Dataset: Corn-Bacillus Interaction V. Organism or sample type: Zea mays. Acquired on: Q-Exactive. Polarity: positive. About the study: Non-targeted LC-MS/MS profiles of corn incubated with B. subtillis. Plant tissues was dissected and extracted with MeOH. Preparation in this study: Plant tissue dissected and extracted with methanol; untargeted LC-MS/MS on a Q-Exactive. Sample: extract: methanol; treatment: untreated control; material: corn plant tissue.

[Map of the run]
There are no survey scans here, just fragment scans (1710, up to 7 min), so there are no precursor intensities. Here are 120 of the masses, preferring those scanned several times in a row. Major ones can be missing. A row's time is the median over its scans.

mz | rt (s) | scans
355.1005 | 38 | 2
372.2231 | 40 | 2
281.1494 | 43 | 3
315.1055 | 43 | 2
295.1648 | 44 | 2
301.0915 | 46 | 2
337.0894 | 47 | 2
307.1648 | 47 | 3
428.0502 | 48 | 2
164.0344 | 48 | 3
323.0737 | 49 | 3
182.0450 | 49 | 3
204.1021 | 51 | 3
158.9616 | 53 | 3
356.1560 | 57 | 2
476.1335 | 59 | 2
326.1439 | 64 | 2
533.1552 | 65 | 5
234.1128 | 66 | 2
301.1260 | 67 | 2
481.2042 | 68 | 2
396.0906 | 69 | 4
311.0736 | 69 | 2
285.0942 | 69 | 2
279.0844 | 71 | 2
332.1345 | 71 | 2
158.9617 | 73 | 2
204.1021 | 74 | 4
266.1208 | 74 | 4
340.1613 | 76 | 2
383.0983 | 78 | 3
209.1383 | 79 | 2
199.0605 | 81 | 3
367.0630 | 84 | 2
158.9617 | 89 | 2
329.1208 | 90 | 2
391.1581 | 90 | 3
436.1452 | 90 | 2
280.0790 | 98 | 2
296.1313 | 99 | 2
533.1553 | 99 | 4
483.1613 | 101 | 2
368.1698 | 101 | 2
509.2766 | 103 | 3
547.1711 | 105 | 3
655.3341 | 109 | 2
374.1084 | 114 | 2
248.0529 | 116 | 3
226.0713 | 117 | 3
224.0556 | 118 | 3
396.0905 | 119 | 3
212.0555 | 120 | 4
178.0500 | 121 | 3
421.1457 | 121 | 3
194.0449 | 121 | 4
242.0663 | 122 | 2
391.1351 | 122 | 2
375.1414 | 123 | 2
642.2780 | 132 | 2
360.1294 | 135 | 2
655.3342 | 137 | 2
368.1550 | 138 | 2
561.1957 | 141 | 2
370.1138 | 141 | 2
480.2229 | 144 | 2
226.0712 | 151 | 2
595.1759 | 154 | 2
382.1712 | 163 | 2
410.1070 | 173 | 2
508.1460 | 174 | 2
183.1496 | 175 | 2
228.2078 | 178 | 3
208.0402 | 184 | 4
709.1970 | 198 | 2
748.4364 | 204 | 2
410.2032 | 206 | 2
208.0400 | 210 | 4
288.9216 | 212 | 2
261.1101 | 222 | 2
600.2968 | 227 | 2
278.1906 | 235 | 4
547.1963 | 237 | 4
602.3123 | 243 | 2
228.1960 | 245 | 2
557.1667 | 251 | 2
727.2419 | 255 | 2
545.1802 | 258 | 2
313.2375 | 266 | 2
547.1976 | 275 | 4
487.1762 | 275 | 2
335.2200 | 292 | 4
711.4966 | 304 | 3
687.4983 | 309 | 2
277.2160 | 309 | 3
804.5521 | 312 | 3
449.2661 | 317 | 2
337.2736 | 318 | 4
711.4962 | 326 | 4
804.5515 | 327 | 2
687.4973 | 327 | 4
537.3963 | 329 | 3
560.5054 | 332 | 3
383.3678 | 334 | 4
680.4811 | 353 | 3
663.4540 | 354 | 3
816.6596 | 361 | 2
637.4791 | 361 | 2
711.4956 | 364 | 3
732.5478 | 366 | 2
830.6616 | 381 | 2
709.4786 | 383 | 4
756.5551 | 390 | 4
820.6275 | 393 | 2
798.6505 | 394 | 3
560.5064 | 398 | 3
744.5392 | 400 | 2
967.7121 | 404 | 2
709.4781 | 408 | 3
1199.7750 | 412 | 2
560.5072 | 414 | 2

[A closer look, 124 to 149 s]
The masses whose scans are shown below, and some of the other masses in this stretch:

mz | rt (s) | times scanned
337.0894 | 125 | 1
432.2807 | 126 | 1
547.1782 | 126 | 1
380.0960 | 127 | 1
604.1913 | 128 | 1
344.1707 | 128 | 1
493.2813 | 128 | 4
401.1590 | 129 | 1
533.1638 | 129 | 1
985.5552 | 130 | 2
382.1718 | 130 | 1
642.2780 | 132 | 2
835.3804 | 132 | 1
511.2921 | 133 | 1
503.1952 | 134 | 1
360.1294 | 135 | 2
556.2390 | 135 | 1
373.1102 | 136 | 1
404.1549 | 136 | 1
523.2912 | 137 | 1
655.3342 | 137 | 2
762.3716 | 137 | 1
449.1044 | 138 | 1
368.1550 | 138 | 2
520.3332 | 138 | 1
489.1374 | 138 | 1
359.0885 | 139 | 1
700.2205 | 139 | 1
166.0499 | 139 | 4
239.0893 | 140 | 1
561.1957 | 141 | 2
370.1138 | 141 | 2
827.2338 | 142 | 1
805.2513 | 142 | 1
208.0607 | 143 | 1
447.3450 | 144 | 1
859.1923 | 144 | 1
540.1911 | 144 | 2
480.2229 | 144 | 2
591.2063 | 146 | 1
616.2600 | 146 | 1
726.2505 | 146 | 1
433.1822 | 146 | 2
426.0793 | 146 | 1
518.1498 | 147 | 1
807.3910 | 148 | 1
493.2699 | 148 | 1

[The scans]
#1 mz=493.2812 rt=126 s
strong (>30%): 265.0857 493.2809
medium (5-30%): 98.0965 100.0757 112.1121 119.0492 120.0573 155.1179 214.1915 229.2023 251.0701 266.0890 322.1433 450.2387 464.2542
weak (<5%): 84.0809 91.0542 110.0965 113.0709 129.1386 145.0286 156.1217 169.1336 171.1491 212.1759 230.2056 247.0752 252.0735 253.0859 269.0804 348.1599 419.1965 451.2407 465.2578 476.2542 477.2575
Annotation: Neutral losses: NH3 to 476.2542. [M+H]+ of C28H36N4O4; a weak lead is O=C1C2c3cc(ccc3OC2c2ccc(O)cc2)C2CC(O)=NCCCN1CCCCNCCCN2 or something close to it. Confidence 0.52. Class: 2-arylbenzofuran flavonoids.
Ranked candidates for C28H36N4O4 [M+H]+:
- O=C1C2c3cc(ccc3OC2c2ccc(O)cc2)C2CC(O)=NCCCN1CCCCNCCCN2 (35%)
- O=C1CC2NCCCNCCCCN(CCCN1)C(=O)C=Cc1ccc(O)c(c1)Oc1ccc2cc1 (12%)
- O=C1CC2NCCCNCCCCN(CCCN1)C(=O)C1c3c(cccc32)OC1c1ccc(O)cc1 (11%)
- O=C1CC2NCCCCNCCCN(CCCN1)C(=O)C1c3cc2ccc3OC1c1ccc(O)cc1 (6%)
- none of these (36%)

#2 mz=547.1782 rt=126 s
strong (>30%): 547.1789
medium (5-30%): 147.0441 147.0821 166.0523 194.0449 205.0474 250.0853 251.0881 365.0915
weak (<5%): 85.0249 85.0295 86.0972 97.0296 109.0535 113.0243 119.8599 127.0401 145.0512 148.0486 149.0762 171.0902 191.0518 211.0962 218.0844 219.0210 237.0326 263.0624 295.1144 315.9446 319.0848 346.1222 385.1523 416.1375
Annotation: Composition C25H32NaO12+; not identified further. This scan alone may not settle the call.

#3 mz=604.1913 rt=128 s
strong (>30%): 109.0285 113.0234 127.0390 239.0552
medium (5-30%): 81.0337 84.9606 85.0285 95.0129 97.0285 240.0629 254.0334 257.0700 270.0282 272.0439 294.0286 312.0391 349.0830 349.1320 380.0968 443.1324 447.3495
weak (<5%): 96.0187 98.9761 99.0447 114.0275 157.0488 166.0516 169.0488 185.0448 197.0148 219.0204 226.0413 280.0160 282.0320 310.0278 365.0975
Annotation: Peaks explained: 239.0552 C11H11O6+, 127.0390 C6H7O3+, 113.0234 C5H5O3+, 109.0285 C6H5O2+. Ion formula probably C25H34NO16+. Confidence 0.63.

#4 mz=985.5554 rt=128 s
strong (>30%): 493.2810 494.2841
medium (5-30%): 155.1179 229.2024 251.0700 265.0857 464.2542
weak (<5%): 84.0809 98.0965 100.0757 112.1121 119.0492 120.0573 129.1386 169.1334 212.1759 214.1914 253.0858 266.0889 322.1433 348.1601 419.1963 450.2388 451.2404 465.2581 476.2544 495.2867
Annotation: Fragment formulas: 251.0700 C16H11O3+, 229.2024 C11H25N4O+, 155.1179 C8H15N2O+, 98.0965 C6H12N+. Ion formula probably C56H73N8O8+. Confidence 0.62.

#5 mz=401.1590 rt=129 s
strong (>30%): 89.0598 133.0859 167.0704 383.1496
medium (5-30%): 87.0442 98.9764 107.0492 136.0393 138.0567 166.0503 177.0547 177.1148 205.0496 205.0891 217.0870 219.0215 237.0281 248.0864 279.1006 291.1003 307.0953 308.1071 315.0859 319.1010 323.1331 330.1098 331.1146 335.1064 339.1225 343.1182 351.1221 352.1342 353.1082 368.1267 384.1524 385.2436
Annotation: Neutral losses: H2O to 383.1496. Fragment formulas: 383.1496 C22H23O6+, 167.0704 C9H11O3+, 133.0859 C6H13O3+, 89.0598 C4H9O2+. Composition C22H25O7+; not identified further. Confidence 1.00.
Ranked candidates:
- syringaresinol, COc1cc(C2OCC3C(c4cc(OC)c(O)c(OC)c4)OCC23)cc(OC)c1O as [M+H-H2O]+ (28%)
- COc1cc(-c2oc(-c3cc(OC)c(O)c(OC)c3)c(C)c2C)cc(OC)c1O as [M+H]+ (4%)
- none of these (68%)

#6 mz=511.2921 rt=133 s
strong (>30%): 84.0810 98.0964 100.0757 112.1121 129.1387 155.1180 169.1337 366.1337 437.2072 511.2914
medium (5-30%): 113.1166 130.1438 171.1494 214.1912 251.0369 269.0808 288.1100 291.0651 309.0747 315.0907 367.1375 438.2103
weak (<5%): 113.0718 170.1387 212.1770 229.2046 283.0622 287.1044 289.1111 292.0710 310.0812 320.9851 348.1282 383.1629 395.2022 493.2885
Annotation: Composition C28H39N4O5+; not identified further. This ion alone may not settle the call. Confidence 0.93.

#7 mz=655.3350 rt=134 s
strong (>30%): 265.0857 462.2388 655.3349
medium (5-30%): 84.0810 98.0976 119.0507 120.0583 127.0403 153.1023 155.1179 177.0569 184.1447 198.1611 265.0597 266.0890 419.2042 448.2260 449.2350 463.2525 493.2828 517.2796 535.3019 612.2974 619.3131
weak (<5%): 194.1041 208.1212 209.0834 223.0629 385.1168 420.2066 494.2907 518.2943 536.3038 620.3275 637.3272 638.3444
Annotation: Neutral losses: 2 H2O to 619.3131, C6H10O5 to 493.2828. Ion formula probably C34H47N4O9+. Confidence 0.56.

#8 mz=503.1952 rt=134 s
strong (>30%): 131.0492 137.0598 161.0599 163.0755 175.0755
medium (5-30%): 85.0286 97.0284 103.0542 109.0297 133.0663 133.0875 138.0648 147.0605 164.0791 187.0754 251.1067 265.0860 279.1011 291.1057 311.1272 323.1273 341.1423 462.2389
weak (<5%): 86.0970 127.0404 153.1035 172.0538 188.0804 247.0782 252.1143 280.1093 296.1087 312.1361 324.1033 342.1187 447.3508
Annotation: Assigned ions: 163.0755 C10H11O2+, 137.0598 C8H9O2+, 131.0492 C9H7O+. Composition C26H31O10+; not identified further. Confidence 0.99.

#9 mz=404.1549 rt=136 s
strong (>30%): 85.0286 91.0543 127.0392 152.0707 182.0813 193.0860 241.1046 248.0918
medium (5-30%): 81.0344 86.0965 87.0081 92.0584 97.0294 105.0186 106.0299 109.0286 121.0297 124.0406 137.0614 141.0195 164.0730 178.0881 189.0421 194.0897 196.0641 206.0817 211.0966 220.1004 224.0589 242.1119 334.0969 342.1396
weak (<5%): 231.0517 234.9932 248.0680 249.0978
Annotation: Composition C17H26NO10+; not identified further. Confidence 0.92. Class: Organooxygen compounds. This scan alone may not settle the call.

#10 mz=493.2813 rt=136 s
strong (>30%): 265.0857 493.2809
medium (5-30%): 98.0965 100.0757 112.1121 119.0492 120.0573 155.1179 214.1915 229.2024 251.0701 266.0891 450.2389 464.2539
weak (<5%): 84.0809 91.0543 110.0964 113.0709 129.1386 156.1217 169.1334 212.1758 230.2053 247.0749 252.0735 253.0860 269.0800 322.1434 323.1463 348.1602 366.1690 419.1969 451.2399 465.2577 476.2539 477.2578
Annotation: Neutral losses: NH3 to 476.2539. [M+H]+ of C28H36N4O4; a weak lead is O=C1C2c3cc(ccc3OC2c2ccc(O)cc2)C2CC(O)=NCCCN1CCCCNCCCN2 or something close to it. Confidence 0.52. Class: 2-arylbenzofuran flavonoids.
Ranked candidates for C28H36N4O4 [M+H]+:
- O=C1C2c3cc(ccc3OC2c2ccc(O)cc2)C2CC(O)=NCCCN1CCCCNCCCN2 (35%)
- O=C1CC2NCCCNCCCCN(CCCN1)C(=O)C=Cc1ccc(O)c(c1)Oc1ccc2cc1 (12%)
- O=C1CC2NCCCNCCCCN(CCCN1)C(=O)C1c3c(cccc32)OC1c1ccc(O)cc1 (11%)
- O=C1CC2NCCCCNCCCN(CCCN1)C(=O)C1c3cc2ccc3OC1c1ccc(O)cc1 (6%)
- none of these (36%)

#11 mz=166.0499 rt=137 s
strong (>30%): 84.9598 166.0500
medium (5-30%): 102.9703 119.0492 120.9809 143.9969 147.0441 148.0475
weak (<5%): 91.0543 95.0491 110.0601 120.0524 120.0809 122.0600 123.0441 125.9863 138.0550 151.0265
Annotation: Likely calcium adduct ion: CaC2H12N3O3+. Confidence 0.59.

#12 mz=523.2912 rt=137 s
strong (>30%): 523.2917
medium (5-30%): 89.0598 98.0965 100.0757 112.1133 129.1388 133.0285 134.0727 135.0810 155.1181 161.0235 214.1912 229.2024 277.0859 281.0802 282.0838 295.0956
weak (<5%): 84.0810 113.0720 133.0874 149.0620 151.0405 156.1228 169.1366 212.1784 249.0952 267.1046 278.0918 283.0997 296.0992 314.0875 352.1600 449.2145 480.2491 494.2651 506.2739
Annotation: Peaks explained: 281.0802 C17H13O4+, 155.1181 C8H15N2O+. Likely formula C29H38N4O5 ([M+H]+, ion C29H39N4O5+). Confidence 0.96.
Ranked candidates for C29H38N4O5 [M+H]+:
- Ephedradine B, COc1cc(C2Oc3ccc4cc3C2C(=O)N2CCCCNCCCNC4CC(O)=NCCC2)ccc1O (11%)
- COc1cc2cc3c1OC(c1ccc(O)cc1)C3C(=O)N1CCCCNCCCNC2CC(=O)NCCC1 (6%)
- COc1ccc(C2Oc3c(O)cc4cc3C2C(=O)N2CCCCNCCCNC4CC(=O)NCCC2)cc1 (in silico) (5%)
- none of these (78%)

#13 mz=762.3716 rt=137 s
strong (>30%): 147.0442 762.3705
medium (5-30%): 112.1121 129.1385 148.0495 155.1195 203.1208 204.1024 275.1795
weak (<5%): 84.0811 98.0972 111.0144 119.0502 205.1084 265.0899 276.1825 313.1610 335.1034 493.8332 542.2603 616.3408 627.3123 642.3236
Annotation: Low-mass fragments fit 129.1385 C7H17N2+, 112.1121 C7H14N+.

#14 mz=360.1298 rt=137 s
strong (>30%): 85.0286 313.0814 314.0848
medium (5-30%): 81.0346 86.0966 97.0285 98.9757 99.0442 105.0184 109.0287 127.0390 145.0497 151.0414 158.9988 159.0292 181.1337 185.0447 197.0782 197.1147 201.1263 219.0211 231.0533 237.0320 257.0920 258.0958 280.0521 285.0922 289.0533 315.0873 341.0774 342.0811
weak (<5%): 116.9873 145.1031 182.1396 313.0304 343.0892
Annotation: Composition C15H22NO9+; not identified further. This scan alone may not settle the call.

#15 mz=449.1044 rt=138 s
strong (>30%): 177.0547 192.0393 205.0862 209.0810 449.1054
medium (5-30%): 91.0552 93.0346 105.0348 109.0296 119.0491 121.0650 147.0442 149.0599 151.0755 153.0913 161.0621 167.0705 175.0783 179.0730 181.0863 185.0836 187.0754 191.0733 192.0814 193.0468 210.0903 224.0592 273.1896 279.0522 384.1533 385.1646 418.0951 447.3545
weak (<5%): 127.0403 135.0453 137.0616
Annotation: Low-mass fragments fit 121.0650 C8H9O+. Tentative formulas, best first: C17H25N2O8S2+, score 0.24.

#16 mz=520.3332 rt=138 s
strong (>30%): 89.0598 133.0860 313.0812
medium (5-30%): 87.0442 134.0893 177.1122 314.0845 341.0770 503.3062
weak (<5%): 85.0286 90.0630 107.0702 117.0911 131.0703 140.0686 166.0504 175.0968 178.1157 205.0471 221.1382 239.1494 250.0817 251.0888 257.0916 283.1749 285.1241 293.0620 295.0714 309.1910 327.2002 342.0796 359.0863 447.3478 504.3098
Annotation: Likely undecaethylene glycol, OCCOCCOCCOCCOCCOCCOCCOCCOCCOCCOCCO (C22H46O12, [M+NH4]+). Confidence 0.70. Class: Organooxygen compounds. This scan alone may not settle the call.
Ranked candidates for C22H46O12 [M+NH4]+:
- undecaethylene glycol, OCCOCCOCCOCCOCCOCCOCCOCCOCCOCCOCCO (70%)
- none of these (30%)

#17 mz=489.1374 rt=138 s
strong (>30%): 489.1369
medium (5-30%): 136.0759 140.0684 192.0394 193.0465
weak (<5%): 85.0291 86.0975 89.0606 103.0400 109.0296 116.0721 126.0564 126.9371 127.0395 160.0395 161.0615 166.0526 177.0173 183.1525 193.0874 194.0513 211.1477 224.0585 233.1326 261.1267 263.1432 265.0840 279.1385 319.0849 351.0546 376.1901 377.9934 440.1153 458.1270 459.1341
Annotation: Low-mass fragments fit 136.0759 C8H10NO+, 127.0395 C6H7O3+, 85.0291 C4H5O2+. Often a marker: 136.0759 (tyrosine immonium); isomers are possible.

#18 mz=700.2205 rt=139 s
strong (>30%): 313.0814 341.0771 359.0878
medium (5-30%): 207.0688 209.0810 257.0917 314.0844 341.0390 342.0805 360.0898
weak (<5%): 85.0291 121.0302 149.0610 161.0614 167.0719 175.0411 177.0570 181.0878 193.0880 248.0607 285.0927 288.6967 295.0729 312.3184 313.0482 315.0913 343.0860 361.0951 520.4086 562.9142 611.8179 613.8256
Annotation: Assigned ions: 359.0878 C17H15N2O7+, 341.0771 C17H13N2O6+, 313.0814 C16H13N2O5+, 257.0917 C14H13N2O3+, 209.0810 C11H13O4+. Ion formula probably C29H38N3O17+. Confidence 0.57.

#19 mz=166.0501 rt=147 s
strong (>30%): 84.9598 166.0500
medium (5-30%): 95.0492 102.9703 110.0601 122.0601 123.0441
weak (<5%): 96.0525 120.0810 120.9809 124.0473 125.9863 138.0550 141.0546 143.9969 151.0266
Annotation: Neutral losses: HNCO to 123.0441, CO2 to 122.0601. Composition C8H8NO3+; not identified further. May be an in-source fragment.

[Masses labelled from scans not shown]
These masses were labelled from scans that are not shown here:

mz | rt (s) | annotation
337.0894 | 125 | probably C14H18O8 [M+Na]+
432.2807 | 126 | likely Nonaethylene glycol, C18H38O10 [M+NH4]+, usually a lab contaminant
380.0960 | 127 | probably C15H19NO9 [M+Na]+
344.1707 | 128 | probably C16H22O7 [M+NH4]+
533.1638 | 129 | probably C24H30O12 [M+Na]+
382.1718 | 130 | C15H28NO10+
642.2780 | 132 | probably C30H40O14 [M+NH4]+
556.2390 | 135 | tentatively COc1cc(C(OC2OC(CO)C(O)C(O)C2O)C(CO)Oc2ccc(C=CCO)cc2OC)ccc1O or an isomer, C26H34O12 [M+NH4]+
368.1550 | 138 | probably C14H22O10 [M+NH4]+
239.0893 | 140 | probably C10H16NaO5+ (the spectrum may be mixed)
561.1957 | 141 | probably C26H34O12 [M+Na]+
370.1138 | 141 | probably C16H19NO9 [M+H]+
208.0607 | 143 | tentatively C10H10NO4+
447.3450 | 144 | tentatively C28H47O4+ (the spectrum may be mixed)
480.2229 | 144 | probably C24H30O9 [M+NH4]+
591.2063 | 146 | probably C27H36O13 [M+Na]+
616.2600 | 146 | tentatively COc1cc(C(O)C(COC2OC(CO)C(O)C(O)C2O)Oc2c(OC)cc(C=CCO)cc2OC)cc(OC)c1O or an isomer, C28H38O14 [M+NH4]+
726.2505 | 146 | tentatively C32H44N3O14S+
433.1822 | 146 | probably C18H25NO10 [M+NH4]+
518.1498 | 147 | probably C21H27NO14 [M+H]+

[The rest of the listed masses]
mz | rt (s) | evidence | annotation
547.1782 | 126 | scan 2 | probably C25H32NaO12+
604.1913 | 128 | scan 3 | tentatively C25H34NO16+
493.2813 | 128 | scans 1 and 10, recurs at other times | tentatively O=C1C2c3cc(ccc3OC2c2ccc(O)cc2)C2CC(O)=NCCCN1CCCCNCCCN2 or an isomer, C28H36N4O4 [M+H]+ (perhaps background, or a peak's tail)
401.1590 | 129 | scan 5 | C22H25O7+
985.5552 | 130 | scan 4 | tentatively C56H73N8O8+
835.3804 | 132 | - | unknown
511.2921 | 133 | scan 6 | probably C28H39N4O5+
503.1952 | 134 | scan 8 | C26H31O10+
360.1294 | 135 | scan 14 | probably C15H22NO9+
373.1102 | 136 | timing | probably [M+Na]+ of the molecule that gives 368.1550 (C14H22O10)
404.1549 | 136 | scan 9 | probably C17H26NO10+
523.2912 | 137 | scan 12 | probably C29H38N4O5 [M+H]+
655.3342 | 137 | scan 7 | tentatively C34H47N4O9+
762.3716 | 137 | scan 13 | unknown
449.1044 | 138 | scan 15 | unknown
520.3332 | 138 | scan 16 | likely undecaethylene glycol, C22H46O12 [M+NH4]+, usually a lab contaminant
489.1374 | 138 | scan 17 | unknown
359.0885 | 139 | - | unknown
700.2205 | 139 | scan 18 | tentatively C29H38N3O17+
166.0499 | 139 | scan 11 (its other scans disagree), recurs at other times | probably a calcium adduct ion (perhaps background, or a peak's tail)
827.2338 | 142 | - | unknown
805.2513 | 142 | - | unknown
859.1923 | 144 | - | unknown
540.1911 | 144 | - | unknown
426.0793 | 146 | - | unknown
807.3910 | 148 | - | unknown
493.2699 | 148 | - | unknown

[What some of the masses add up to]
- At 138 s, 2 masses probably come from one molecule, C14H22O10: 368.1550 [M+NH4]+ and 373.1102 [M+Na]+.